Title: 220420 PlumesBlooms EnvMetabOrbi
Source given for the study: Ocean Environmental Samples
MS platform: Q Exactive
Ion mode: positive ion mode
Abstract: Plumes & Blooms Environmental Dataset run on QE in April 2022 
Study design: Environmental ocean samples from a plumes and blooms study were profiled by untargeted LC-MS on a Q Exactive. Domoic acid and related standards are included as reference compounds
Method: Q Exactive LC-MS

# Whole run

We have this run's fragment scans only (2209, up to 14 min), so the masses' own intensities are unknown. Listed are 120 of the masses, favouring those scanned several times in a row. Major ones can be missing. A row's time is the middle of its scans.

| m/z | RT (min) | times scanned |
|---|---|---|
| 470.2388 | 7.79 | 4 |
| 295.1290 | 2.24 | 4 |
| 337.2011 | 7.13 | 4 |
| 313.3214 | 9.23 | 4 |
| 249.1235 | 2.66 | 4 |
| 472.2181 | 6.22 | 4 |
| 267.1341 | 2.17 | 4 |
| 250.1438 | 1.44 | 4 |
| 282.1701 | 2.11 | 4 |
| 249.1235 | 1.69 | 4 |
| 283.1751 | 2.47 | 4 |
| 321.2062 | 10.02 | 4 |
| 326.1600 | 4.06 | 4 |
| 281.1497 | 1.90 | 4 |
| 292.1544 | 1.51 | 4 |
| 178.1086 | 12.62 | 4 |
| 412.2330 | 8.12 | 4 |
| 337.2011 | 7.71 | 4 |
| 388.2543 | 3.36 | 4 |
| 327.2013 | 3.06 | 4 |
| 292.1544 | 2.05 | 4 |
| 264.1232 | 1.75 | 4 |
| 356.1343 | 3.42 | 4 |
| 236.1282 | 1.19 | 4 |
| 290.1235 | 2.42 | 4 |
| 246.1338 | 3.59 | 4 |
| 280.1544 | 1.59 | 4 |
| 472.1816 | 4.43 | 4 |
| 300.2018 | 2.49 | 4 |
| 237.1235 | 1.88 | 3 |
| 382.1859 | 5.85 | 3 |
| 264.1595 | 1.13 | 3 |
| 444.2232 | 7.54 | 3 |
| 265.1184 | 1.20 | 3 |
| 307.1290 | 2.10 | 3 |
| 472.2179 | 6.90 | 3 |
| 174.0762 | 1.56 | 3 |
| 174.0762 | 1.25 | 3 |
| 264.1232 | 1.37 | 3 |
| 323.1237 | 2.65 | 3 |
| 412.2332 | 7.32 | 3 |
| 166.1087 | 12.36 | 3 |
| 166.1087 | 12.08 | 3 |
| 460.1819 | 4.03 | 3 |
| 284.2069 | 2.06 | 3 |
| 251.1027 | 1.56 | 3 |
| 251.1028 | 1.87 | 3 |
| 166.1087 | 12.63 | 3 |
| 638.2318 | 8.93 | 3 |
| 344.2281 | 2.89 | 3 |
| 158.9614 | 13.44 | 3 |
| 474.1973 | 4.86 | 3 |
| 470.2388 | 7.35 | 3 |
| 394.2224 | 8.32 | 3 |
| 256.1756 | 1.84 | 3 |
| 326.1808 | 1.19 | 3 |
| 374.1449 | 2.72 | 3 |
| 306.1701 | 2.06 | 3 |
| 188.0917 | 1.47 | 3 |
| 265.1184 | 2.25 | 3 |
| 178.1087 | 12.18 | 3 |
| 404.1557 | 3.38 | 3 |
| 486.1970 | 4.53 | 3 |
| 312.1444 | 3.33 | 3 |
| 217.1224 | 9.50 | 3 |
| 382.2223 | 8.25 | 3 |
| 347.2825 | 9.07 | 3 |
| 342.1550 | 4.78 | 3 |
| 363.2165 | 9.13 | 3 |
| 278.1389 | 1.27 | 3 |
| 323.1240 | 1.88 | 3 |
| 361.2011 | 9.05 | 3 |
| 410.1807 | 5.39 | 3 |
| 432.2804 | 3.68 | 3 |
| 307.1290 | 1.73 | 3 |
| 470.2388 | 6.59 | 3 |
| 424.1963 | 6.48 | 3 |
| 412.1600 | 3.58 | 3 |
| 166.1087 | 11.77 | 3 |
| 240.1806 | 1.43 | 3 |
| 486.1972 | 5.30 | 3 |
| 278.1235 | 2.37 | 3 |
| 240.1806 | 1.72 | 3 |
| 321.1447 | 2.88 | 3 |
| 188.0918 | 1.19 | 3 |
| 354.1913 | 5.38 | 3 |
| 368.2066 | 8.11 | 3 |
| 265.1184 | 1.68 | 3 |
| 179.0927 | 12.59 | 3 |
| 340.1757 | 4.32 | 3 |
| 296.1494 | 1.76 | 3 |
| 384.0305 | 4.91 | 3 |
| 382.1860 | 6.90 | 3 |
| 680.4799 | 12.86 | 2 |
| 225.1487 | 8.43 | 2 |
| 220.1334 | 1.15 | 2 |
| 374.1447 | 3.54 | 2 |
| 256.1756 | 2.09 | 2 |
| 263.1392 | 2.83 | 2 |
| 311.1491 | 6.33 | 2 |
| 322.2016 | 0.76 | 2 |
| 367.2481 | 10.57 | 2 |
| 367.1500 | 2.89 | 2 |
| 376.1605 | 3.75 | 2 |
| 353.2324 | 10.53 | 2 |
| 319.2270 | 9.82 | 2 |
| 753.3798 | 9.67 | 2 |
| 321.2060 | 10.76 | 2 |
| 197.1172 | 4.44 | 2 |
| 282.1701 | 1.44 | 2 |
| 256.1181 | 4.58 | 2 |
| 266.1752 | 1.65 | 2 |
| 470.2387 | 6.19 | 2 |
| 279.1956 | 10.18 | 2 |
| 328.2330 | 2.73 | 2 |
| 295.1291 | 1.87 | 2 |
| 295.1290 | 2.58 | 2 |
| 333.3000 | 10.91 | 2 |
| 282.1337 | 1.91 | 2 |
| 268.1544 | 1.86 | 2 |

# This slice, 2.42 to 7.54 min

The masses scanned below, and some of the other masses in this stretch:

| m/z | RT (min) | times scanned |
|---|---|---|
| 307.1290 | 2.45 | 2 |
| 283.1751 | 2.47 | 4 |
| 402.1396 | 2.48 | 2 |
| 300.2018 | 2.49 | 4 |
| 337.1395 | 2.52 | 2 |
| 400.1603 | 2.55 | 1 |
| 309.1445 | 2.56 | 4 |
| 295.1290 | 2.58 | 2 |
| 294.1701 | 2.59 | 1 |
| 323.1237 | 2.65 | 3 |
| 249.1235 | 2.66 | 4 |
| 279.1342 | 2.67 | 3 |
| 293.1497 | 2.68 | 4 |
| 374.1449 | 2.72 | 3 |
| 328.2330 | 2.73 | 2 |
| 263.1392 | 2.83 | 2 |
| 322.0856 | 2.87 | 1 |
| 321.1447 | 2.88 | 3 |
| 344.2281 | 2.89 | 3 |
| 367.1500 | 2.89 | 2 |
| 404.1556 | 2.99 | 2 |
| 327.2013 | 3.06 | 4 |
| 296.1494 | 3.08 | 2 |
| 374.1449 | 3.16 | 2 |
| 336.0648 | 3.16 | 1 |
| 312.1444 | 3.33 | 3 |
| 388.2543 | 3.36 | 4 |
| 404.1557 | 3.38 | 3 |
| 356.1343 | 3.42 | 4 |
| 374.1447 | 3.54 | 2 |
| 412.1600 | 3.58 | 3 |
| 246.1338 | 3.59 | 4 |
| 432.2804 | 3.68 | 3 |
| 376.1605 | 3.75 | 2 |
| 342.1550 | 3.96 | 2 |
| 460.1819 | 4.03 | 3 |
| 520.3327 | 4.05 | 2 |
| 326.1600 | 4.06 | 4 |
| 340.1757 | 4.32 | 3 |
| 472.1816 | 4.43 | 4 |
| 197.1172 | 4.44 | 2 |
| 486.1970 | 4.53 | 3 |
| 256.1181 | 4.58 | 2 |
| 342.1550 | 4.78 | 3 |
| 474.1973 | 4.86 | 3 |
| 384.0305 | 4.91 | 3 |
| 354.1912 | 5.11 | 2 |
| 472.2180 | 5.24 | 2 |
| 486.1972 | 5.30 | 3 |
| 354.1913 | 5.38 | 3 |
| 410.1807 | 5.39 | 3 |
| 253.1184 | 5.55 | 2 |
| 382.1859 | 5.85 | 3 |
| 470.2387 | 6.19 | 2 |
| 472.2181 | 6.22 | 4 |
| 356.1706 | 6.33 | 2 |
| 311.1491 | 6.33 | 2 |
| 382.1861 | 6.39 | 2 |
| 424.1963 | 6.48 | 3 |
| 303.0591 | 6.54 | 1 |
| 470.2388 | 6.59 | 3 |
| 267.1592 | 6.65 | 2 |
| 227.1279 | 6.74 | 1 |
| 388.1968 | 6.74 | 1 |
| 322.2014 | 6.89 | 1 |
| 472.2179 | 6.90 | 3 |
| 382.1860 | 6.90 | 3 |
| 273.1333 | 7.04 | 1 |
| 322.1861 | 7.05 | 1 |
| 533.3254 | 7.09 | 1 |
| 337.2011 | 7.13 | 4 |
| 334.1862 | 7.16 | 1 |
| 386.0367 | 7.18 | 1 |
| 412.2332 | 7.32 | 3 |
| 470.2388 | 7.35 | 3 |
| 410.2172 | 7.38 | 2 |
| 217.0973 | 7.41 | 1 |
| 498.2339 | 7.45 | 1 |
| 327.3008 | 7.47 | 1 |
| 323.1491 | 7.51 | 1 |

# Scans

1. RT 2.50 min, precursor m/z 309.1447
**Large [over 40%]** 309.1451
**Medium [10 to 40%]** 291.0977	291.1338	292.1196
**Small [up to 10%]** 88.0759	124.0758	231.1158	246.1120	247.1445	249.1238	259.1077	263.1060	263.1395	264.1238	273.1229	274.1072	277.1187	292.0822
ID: Composition C15H21N2O5+; not identified further.
Peak formulas, by exact mass:
- 88.0759 C4H10NO+
- 124.0758 C7H10NO+
- 246.1120 C14H16NO3+
- 247.1445 C14H19N2O2+
- 249.1238 C13H17N2O3+
- 259.1077 C14H15N2O3+
- 263.1395 C14H19N2O3+
- 264.1238 C14H18NO4+
- 273.1229 C15H17N2O3+
- 274.1072 C15H16NO4+
- 277.1187 C14H17N2O4+
- 291.1338 C15H19N2O4+
- 309.1451 precursor

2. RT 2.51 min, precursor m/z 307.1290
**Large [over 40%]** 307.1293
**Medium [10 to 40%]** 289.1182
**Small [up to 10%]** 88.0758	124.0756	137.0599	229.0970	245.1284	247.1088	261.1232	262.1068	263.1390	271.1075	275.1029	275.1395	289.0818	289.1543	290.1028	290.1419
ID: Composition C15H19N2O5+; not identified further.
Peak formulas, by exact mass:
- 88.0758 C4H10NO+
- 124.0756 C7H10NO+
- 137.0599 C8H9O2+
- 229.0970 C13H13N2O2+
- 245.1284 C14H17N2O2+
- 247.1088 C13H15N2O3+
- 261.1232 C14H17N2O3+
- 262.1068 C14H16NO4+
- 263.1390 C14H19N2O3+
- 271.1075 C15H15N2O3+
- 275.1029 C14H15N2O4+
- 289.1182 C15H17N2O4+
- 290.1028 C15H16NO5+
- 307.1293 precursor

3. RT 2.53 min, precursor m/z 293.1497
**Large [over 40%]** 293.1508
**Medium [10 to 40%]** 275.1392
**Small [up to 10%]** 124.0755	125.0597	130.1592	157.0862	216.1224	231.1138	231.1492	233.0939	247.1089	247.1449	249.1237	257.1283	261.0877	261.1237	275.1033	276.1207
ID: Composition C15H21N2O4+; not identified further.
Peak formulas, by exact mass:
- 124.0755 C7H10NO+
- 125.0597 C7H9O2+
- 157.0862 C8H13O3+
- 216.1224 C10H18NO4+
- 231.1138 C13H15N2O2+
- 231.1492 C14H19N2O+
- 247.1089 C13H15N2O3+
- 247.1449 C14H19N2O2+
- 249.1237 C13H17N2O3+
- 257.1283 C15H17N2O2+
- 261.1237 C14H17N2O3+
- 275.1392 C15H19N2O3+
- 293.1508 precursor

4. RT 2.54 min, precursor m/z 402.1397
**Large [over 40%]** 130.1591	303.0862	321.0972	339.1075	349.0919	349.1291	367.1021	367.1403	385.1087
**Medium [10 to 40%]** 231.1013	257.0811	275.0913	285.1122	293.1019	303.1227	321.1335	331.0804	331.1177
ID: C17H24NO10+; most likely C17H20O10 as [M+NH4]+. No structure assigned.
Peak formulas, by exact mass:
- 231.1013 C14H15O3+
- 257.0811 C15H13O4+
- 275.0913 C15H15O5+
- 293.1019 C15H17O6+
- 303.0862 C16H15O6+
- 321.0972 C16H17O7+
- 339.1075 C16H19O8+
- 349.0919 C17H17O8+
- 367.1021 C17H19O9+

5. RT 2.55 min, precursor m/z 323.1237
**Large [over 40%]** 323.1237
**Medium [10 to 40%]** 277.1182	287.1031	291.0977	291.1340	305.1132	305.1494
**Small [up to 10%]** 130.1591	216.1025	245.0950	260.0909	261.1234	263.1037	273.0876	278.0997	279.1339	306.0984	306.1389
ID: Composition C15H19N2O6+; not identified further.
Peak formulas, by exact mass:
- 216.1025 C13H14NO2+
- 261.1234 C14H17N2O3+
- 263.1037 C13H15N2O4+
- 273.0876 C14H13N2O4+
- 277.1182 C14H17N2O4+
- 279.1339 C14H19N2O4+
- 287.1031 C15H15N2O4+
- 291.0977 C14H15N2O5+
- 305.1132 C15H17N2O5+
- 306.0984 C15H16NO6+
- 323.1237 precursor

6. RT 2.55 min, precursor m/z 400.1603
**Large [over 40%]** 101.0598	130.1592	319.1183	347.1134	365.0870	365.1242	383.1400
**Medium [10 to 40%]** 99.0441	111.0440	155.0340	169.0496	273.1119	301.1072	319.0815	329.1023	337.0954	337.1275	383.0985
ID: Composition C18H26NO9+; not identified further.
Peak formulas, by exact mass:
- 99.0441 C5H7O2+
- 101.0598 C5H9O2+
- 111.0440 C6H7O2+
- 155.0340 C7H7O4+
- 169.0496 C8H9O4+
- 273.1119 C16H17O4+
- 301.1072 C17H17O5+
- 319.0815 C16H15O7+
- 319.1183 C17H19O6+
- 329.1023 C18H17O6+
- 337.1275 C17H21O7+
- 347.1134 C18H19O7+
- 365.1242 C18H21O8+

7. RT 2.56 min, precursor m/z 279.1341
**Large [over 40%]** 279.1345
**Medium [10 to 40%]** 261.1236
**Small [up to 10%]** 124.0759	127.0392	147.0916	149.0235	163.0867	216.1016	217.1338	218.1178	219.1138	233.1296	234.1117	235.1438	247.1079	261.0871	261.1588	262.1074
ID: Composition C14H19N2O4+; not identified further.
Peak formulas, by exact mass:
- 124.0759 C7H10NO+
- 127.0392 C6H7O3+
- 147.0916 C9H11N2+
- 149.0235 C8H5O3+
- 163.0867 C9H11N2O+
- 216.1016 C13H14NO2+
- 217.1338 C13H17N2O+
- 218.1178 C13H16NO2+
- 219.1138 C12H15N2O2+
- 233.1296 C13H17N2O2+
- 235.1438 C13H19N2O2+
- 247.1079 C13H15N2O3+
- 261.1236 C14H17N2O3+
- 262.1074 C14H16NO4+
- 279.1345 precursor

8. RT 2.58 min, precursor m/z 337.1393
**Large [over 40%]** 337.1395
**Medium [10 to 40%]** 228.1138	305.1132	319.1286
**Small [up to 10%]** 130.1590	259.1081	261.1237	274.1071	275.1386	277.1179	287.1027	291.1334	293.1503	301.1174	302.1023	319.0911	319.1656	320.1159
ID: Composition C16H21N2O6+; not identified further.
Peak formulas, by exact mass:
- 228.1138 C15H16O2+•
- 259.1081 C14H15N2O3+
- 261.1237 C14H17N2O3+
- 274.1071 C15H16NO4+
- 275.1386 C15H19N2O3+
- 277.1179 C14H17N2O4+
- 287.1027 C15H15N2O4+
- 291.1334 C15H19N2O4+
- 293.1503 C15H21N2O4+
- 302.1023 C16H16NO5+
- 305.1132 C15H17N2O5+
- 319.1286 C16H19N2O5+
- 337.1395 precursor

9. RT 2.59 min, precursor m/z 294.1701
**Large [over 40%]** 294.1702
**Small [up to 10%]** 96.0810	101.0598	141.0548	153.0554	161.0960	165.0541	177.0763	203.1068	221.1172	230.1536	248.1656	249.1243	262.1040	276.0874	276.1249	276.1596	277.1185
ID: Composition C16H24NO4+; not identified further.
Peak formulas, by exact mass:
- 96.0810 C6H10N+
- 101.0598 C5H9O2+
- 141.0548 C7H9O3+
- 153.0554 C8H9O3+
- 161.0960 C11H13O+
- 165.0541 C9H9O3+
- 203.1068 C13H15O2+
- 221.1172 C13H17O3+
- 230.1536 C15H20NO+
- 248.1656 C15H22NO2+
- 276.1596 C16H22NO3+
- 294.1702 precursor

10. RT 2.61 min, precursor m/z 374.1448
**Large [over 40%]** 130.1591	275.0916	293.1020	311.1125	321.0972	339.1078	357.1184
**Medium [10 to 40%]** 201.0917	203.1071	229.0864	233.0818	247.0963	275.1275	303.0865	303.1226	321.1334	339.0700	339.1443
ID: Composition C16H24NO9+; not identified further.
Peak formulas, by exact mass:
- 201.0917 C13H13O2+
- 203.1071 C13H15O2+
- 229.0864 C14H13O3+
- 233.0818 C13H13O4+
- 247.0963 C14H15O4+
- 275.0916 C15H15O5+
- 293.1020 C15H17O6+
- 303.0865 C16H15O6+
- 311.1125 C15H19O7+
- 321.0972 C16H17O7+
- 339.1078 C16H19O8+
- 357.1184 C16H21O9+

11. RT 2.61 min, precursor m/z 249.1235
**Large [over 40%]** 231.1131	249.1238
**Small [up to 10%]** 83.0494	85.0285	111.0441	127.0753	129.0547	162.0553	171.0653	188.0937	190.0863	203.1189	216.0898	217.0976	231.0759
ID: Composition C13H17N2O3+; not identified further.
Peak formulas, by exact mass:
- 83.0494 C5H7O+
- 85.0285 C4H5O2+
- 111.0441 C6H7O2+
- 127.0753 C7H11O2+
- 129.0547 C6H9O3+
- 162.0553 C9H8NO2+
- 190.0863 C11H12NO2+
- 203.1189 C12H15N2O+
- 217.0976 C12H13N2O2+
- 231.1131 C13H15N2O2+
- 249.1238 precursor

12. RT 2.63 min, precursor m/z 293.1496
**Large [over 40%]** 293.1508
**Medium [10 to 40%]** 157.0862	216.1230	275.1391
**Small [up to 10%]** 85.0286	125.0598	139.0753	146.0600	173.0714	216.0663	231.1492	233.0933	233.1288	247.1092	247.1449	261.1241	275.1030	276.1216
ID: Composition C15H21N2O4+; not identified further.
Peak formulas, by exact mass:
- 85.0286 C4H5O2+
- 125.0598 C7H9O2+
- 139.0753 C8H11O2+
- 146.0600 C9H8NO+
- 157.0862 C8H13O3+
- 173.0714 C10H9N2O+
- 216.0663 C12H10NO3+
- 216.1230 C10H18NO4+
- 231.1492 C14H19N2O+
- 233.1288 C13H17N2O2+
- 247.1449 C14H19N2O2+
- 261.1241 C14H17N2O3+
- 275.1391 C15H19N2O3+
- 293.1508 precursor

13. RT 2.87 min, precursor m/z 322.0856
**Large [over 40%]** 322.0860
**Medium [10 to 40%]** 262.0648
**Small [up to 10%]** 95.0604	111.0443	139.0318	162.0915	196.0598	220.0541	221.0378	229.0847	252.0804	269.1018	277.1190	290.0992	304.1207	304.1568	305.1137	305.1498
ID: Losses from the precursor: C2H4O2 to 262.0648. By mass alone: 111.0443 C6H7O2+, 95.0604 C5H7N2+.

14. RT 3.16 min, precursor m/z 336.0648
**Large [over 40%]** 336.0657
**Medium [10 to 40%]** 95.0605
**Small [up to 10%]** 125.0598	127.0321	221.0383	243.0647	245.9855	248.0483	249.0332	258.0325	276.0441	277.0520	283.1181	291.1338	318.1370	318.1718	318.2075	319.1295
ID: Best ion formula, uncertain: C14H14N3O5S+.
Peak formulas, by exact mass:
- 95.0605 C5H7N2+
- 125.0598 C7H9O2+
- 127.0321 C5H7N2S+
- 221.0383 C10H9N2O2S+
- 248.0483 C11H10N3O2S+
- 249.0332 C11H9N2O3S+
- 258.0325 C12H8N3O2S+
- 276.0441 C12H10N3O3S+
- 277.0520 C12H11N3O3S+•
- 336.0657 precursor

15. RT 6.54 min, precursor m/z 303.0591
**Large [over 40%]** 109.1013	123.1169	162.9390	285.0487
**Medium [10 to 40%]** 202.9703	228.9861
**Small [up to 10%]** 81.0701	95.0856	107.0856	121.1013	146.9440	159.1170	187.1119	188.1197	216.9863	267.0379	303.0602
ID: C13H20BrO3+; most likely C13H19BrO3 as [M+H]+. No structure assigned.
Peak formulas, by exact mass:
- 81.0701 C6H9+
- 95.0856 C7H11+
- 107.0856 C8H11+
- 109.1013 C8H13+
- 121.1013 C9H13+
- 123.1169 C9H15+
- 162.9390 C4H4BrO2+
- 187.1119 C13H15O+
- 202.9703 C7H8BrO2+
- 228.9861 C9H10BrO2+
- 267.0379 C13H16BrO+
- 285.0487 C13H18BrO2+
- 303.0602 precursor

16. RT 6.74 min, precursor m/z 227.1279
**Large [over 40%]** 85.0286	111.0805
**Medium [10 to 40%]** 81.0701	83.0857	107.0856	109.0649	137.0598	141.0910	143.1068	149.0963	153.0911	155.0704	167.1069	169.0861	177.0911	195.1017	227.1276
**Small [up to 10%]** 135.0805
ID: Composition C12H19O4+; not identified further.
Peak formulas, by exact mass:
- 81.0701 C6H9+
- 83.0857 C6H11+
- 85.0286 C4H5O2+
- 107.0856 C8H11+
- 109.0649 C7H9O+
- 111.0805 C7H11O+
- 135.0805 C9H11O+
- 137.0598 C8H9O2+
- 141.0910 C8H13O2+
- 143.1068 C8H15O2+
- 149.0963 C10H13O+
- 153.0911 C9H13O2+
- 155.0704 C8H11O3+
- 167.1069 C10H15O2+
- 169.0861 C9H13O3+
- 177.0911 C11H13O2+
- 195.1017 C11H15O3+
- 227.1276 precursor

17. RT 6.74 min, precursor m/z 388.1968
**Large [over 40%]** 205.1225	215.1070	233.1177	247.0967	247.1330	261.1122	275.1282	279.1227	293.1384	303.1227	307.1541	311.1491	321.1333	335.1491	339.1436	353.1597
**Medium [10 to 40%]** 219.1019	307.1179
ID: C18H30NO8+; most likely C18H26O8 as [M+NH4]+. No structure assigned.
Peak formulas, by exact mass:
- 205.1225 C13H17O2+
- 247.1330 C15H19O3+
- 261.1122 C15H17O4+
- 275.1282 C16H19O4+
- 279.1227 C15H19O5+
- 293.1384 C16H21O5+
- 303.1227 C17H19O5+
- 307.1179 C16H19O6+
- 307.1541 C17H23O5+
- 311.1491 C16H23O6+
- 321.1333 C17H21O6+
- 335.1491 C18H23O6+
- 339.1436 C17H23O7+
- 353.1597 C18H25O7+

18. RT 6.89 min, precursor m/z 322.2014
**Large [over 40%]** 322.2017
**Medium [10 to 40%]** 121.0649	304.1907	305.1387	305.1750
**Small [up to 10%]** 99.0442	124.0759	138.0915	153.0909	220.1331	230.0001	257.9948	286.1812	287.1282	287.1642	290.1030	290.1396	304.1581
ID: Composition C18H28NO4+; not identified further. A better scan would help confirm this.
Peak formulas, by exact mass:
- 99.0442 C5H7O2+
- 121.0649 C8H9O+
- 124.0759 C7H10NO+
- 138.0915 C8H12NO+
- 153.0909 C9H13O2+
- 220.1331 C13H18NO2+
- 286.1812 C18H24NO2+
- 287.1642 C18H23O3+
- 304.1907 C18H26NO3+
- 305.1750 C18H25O4+
- 322.2017 precursor

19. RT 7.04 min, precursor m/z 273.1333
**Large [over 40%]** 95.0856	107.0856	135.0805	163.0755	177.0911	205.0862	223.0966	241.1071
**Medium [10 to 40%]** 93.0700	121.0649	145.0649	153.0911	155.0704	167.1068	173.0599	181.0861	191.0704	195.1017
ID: C13H21O6+; most likely C13H20O6 as [M+H]+. No structure assigned.
Peak formulas, by exact mass:
- 93.0700 C7H9+
- 95.0856 C7H11+
- 107.0856 C8H11+
- 121.0649 C8H9O+
- 135.0805 C9H11O+
- 145.0649 C10H9O+
- 153.0911 C9H13O2+
- 155.0704 C8H11O3+
- 163.0755 C10H11O2+
- 167.1068 C10H15O2+
- 173.0599 C11H9O2+
- 177.0911 C11H13O2+
- 181.0861 C10H13O3+
- 191.0704 C11H11O3+
- 195.1017 C11H15O3+
- 205.0862 C12H13O3+
- 223.0966 C12H15O4+
- 241.1071 C12H17O5+

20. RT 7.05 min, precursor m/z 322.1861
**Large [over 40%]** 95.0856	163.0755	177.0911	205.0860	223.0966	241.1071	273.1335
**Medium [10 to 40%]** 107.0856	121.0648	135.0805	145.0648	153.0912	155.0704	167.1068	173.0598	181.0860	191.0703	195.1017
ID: C14H28NO7+; most likely C14H24O7 as [M+NH4]+. No structure assigned.
Peak formulas, by exact mass:
- 95.0856 C7H11+
- 107.0856 C8H11+
- 121.0648 C8H9O+
- 135.0805 C9H11O+
- 145.0648 C10H9O+
- 153.0912 C9H13O2+
- 155.0704 C8H11O3+
- 163.0755 C10H11O2+
- 167.1068 C10H15O2+
- 173.0598 C11H9O2+
- 177.0911 C11H13O2+
- 191.0703 C11H11O3+
- 195.1017 C11H15O3+
- 205.0860 C12H13O3+
- 223.0966 C12H15O4+
- 241.1071 C12H17O5+
- 273.1335 C13H21O6+

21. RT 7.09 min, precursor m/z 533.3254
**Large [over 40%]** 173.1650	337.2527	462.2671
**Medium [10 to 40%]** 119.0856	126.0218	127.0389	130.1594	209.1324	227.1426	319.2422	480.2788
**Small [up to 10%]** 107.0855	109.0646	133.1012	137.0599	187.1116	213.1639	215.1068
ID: Taurocholic acid, CC(CCC(=O)NCCS(=O)(=O)O)C1CCC2C3C(O)CC4CC(O)CCC4(C)C3CC(O)C12C or a close isomer (C26H45NO7S, [M+NH4]+). Likely class: Steroids and steroid derivatives.
Peak formulas, by exact mass:
- 107.0855 C8H11+
- 109.0646 C7H9O+
- 119.0856 C9H11+
- 126.0218 C2H8NO3S+
- 127.0389 C6H7O3+
- 130.1594 C8H20N+
- 133.1012 C10H13+
- 137.0599 C8H9O2+
- 173.1650 C9H21N2O+
- 187.1116 C13H15O+
- 213.1639 C16H21+
- 215.1068 C14H15O2+
- 227.1426 C16H19O+
- 462.2671 C26H40NO4S+
- 480.2788 C26H42NO5S+
Chance of each structure for C26H45NO7S [M+NH4]+:
- 15% Taurocholic acid, CC(CCC(=O)NCCS(=O)(=O)O)C1CCC2C3C(O)CC4CC(O)CCC4(C)C3CC(O)C12C
- 6% CC(CCC(=O)NCCS(=O)(=O)O)C1CCC2C3(O)CCC4CC(O)CCC4(C)C3CC(O)C12C
- 79% other

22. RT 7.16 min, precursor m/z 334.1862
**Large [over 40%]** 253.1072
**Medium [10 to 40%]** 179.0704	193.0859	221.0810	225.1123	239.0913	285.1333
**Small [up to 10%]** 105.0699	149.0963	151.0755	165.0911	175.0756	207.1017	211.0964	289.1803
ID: C15H28NO7+; most likely C15H24O7 as [M+NH4]+. No structure assigned.
Peak formulas, by exact mass:
- 151.0755 C9H11O2+
- 179.0704 C10H11O3+
- 207.1017 C12H15O3+
- 221.0810 C12H13O4+
- 225.1123 C12H17O4+
- 239.0913 C12H15O5+
- 253.1072 C13H17O5+
- 285.1333 C14H21O6+

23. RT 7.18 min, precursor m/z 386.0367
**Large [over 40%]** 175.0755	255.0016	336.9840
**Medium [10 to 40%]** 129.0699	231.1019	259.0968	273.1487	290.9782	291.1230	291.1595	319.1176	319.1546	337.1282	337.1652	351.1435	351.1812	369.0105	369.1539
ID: Tentative formulas, best first: C15H16NO7S2+, score 0.09. Losses from the precursor: NH3 to 369.0105. By mass alone: 129.0699 C10H9+.

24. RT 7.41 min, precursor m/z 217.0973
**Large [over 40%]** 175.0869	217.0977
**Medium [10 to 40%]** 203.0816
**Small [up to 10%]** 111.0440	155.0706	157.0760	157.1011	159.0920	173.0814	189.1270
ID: C12H13N2O2+; most likely C12H12N2O2 as [M+H]+. No structure assigned. Likely class: Diazanaphthalenes.
Peak formulas, by exact mass:
- 157.0760 C10H9N2+
- 159.0920 C10H11N2+
- 175.0869 C10H11N2O+
- 203.0816 C11H11N2O2+
- 217.0977 precursor

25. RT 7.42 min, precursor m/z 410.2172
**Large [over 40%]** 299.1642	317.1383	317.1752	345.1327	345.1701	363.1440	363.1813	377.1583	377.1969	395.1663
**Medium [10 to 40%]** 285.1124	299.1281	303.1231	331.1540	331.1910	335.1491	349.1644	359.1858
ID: C21H32NO7+; most likely C21H28O7 as [M+NH4]+. No structure assigned. A better scan would help confirm this.
Peak formulas, by exact mass:
- 299.1281 C18H19O4+
- 299.1642 C19H23O3+
- 317.1383 C18H21O5+
- 317.1752 C19H25O4+
- 331.1540 C19H23O5+
- 331.1910 C20H27O4+
- 335.1491 C18H23O6+
- 345.1701 C20H25O5+
- 349.1644 C19H25O6+
- 363.1813 C20H27O6+

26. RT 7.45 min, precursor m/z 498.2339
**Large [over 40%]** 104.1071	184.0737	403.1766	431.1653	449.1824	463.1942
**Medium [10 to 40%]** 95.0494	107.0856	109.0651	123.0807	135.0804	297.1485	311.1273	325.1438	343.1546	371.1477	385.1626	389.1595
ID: By mass alone: 135.0804 C9H11O+, 123.0807 C8H11O+, 109.0651 C7H9O+, 107.0856 C8H11+, 104.1071 C5H14NO+, 95.0494 C6H7O+. Possible markers: 104.1071 (choline).

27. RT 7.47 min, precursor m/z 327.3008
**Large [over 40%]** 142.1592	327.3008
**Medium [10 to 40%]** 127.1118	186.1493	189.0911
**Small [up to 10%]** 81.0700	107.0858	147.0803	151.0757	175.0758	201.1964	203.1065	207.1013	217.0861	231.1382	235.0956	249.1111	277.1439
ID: C19H39N2O2+; most likely C19H38N2O2 as [M+H]+. No structure assigned. A better scan would help confirm this.
Peak formulas, by exact mass:
- 81.0700 C6H9+
- 107.0858 C8H11+
- 127.1118 C8H15O+
- 142.1592 C9H20N+
- 147.0803 C10H11O+
- 151.0757 C9H11O2+
- 186.1493 C10H20NO2+
- 201.1964 C11H25N2O+
- 327.3008 precursor

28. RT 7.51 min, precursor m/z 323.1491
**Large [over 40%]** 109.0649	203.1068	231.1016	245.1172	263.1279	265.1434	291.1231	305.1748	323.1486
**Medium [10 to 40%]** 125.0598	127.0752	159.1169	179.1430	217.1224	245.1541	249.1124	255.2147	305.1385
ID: C17H23O6+; most likely C17H22O6 as [M+H]+. No structure assigned.
Peak formulas, by exact mass:
- 109.0649 C7H9O+
- 125.0598 C7H9O2+
- 127.0752 C7H11O2+
- 159.1169 C12H15+
- 179.1430 C12H19O+
- 203.1068 C13H15O2+
- 217.1224 C14H17O2+
- 231.1016 C14H15O3+
- 245.1172 C15H17O3+
- 245.1541 C16H21O2+
- 249.1124 C14H17O4+
- 263.1279 C15H19O4+
- 265.1434 C15H21O4+
- 291.1231 C16H19O5+
- 305.1385 C17H21O5+
- 323.1486 precursor

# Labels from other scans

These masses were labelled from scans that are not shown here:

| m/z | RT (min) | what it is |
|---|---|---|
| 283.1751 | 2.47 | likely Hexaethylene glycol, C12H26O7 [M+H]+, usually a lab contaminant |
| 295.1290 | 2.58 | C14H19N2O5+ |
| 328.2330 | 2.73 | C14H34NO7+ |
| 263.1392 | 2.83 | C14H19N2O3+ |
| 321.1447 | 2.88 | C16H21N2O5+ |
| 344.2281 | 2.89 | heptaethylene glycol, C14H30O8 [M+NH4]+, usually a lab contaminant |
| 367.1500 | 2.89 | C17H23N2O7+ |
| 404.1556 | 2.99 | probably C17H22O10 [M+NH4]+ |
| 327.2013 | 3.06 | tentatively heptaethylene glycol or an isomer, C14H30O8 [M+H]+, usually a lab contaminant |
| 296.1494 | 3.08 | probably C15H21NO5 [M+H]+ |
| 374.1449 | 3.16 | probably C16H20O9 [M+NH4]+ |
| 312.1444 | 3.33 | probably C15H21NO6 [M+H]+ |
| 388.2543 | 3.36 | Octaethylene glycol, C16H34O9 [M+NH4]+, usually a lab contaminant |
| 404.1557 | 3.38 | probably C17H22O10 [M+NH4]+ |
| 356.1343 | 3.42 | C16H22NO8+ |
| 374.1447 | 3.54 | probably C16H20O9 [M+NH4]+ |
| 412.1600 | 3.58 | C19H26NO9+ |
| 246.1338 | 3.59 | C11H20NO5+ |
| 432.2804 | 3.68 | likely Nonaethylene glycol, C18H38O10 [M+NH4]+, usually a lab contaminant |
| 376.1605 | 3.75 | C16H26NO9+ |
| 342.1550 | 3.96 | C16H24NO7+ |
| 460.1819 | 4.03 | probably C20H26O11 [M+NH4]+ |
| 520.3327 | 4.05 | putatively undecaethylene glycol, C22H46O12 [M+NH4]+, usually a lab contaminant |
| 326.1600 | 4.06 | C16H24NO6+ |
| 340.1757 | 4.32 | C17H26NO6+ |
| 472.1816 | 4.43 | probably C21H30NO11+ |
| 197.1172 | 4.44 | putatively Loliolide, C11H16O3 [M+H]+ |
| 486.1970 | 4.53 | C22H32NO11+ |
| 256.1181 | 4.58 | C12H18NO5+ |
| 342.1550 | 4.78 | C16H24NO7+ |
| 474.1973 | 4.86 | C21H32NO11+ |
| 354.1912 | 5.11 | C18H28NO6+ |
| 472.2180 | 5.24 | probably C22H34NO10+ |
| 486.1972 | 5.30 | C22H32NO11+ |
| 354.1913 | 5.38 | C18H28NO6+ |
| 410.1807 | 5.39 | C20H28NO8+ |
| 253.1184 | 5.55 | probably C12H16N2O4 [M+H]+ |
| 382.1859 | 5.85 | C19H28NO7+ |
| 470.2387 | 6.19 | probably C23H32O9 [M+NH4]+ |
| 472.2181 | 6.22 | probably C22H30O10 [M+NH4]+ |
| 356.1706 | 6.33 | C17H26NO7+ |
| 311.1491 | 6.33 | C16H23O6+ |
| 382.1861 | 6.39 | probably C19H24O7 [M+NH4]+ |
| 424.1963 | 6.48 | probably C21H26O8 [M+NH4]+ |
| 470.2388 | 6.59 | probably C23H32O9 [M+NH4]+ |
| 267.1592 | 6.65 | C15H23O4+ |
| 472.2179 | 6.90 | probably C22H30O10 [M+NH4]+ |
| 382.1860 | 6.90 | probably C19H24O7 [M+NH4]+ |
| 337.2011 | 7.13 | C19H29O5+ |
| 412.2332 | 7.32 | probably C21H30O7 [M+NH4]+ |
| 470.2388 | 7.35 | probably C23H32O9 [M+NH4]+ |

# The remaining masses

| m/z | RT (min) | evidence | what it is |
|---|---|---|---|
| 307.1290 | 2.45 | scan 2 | C15H19N2O5+ |
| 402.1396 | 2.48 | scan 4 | probably C17H20O10 [M+NH4]+ |
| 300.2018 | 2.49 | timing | probably [M+NH4]+ of the molecule that gives 283.1751 (likely Hexaethylene glycol), usually a lab contaminant |
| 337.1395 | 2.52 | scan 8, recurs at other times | C16H21N2O6+ (perhaps background, or a peak's tail) |
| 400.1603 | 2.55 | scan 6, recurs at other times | C18H26NO9+ (perhaps background, or a peak's tail) |
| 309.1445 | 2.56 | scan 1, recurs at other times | C15H21N2O5+ (perhaps background, or a peak's tail) |
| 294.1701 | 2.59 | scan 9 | C16H24NO4+ |
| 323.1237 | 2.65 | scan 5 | C15H19N2O6+ |
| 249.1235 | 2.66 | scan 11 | C13H17N2O3+ |
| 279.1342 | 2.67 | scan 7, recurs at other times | C14H19N2O4+ (perhaps background, or a peak's tail) |
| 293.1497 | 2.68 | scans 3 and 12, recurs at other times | C15H21N2O4+ (perhaps background, or a peak's tail) |
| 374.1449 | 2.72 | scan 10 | C16H24NO9+ |
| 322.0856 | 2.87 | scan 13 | no label |
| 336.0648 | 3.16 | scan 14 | tentatively C14H14N3O5S+ |
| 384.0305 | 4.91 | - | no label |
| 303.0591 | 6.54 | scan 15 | probably C13H19BrO3 [M+H]+ |
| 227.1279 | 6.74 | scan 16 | C12H19O4+ |
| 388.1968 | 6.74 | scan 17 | probably C18H26O8 [M+NH4]+ |
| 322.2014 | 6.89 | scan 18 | probably C18H28NO4+ |
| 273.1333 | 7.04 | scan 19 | probably C13H20O6 [M+H]+ |
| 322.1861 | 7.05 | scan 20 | probably C14H24O7 [M+NH4]+ |
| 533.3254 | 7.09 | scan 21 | Taurocholic acid or an isomer, C26H45NO7S [M+NH4]+ |
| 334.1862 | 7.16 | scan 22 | probably C15H24O7 [M+NH4]+ |
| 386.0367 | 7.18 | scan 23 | no label |
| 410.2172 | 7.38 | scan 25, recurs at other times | probably C21H28O7 [M+NH4]+ (perhaps background, or a peak's tail) |
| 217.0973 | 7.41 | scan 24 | probably C12H12N2O2 [M+H]+ |
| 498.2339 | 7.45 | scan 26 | no label |
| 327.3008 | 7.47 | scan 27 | probably C19H38N2O2 [M+H]+ |
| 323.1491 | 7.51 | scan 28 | probably C17H22O6 [M+H]+ |

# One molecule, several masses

- At 2.47 min, 2 masses probably come from one molecule, likely Hexaethylene glycol (C12H26O7), usually a lab contaminant: 283.1751 [M+H]+ and 300.2018 [M+NH4]+.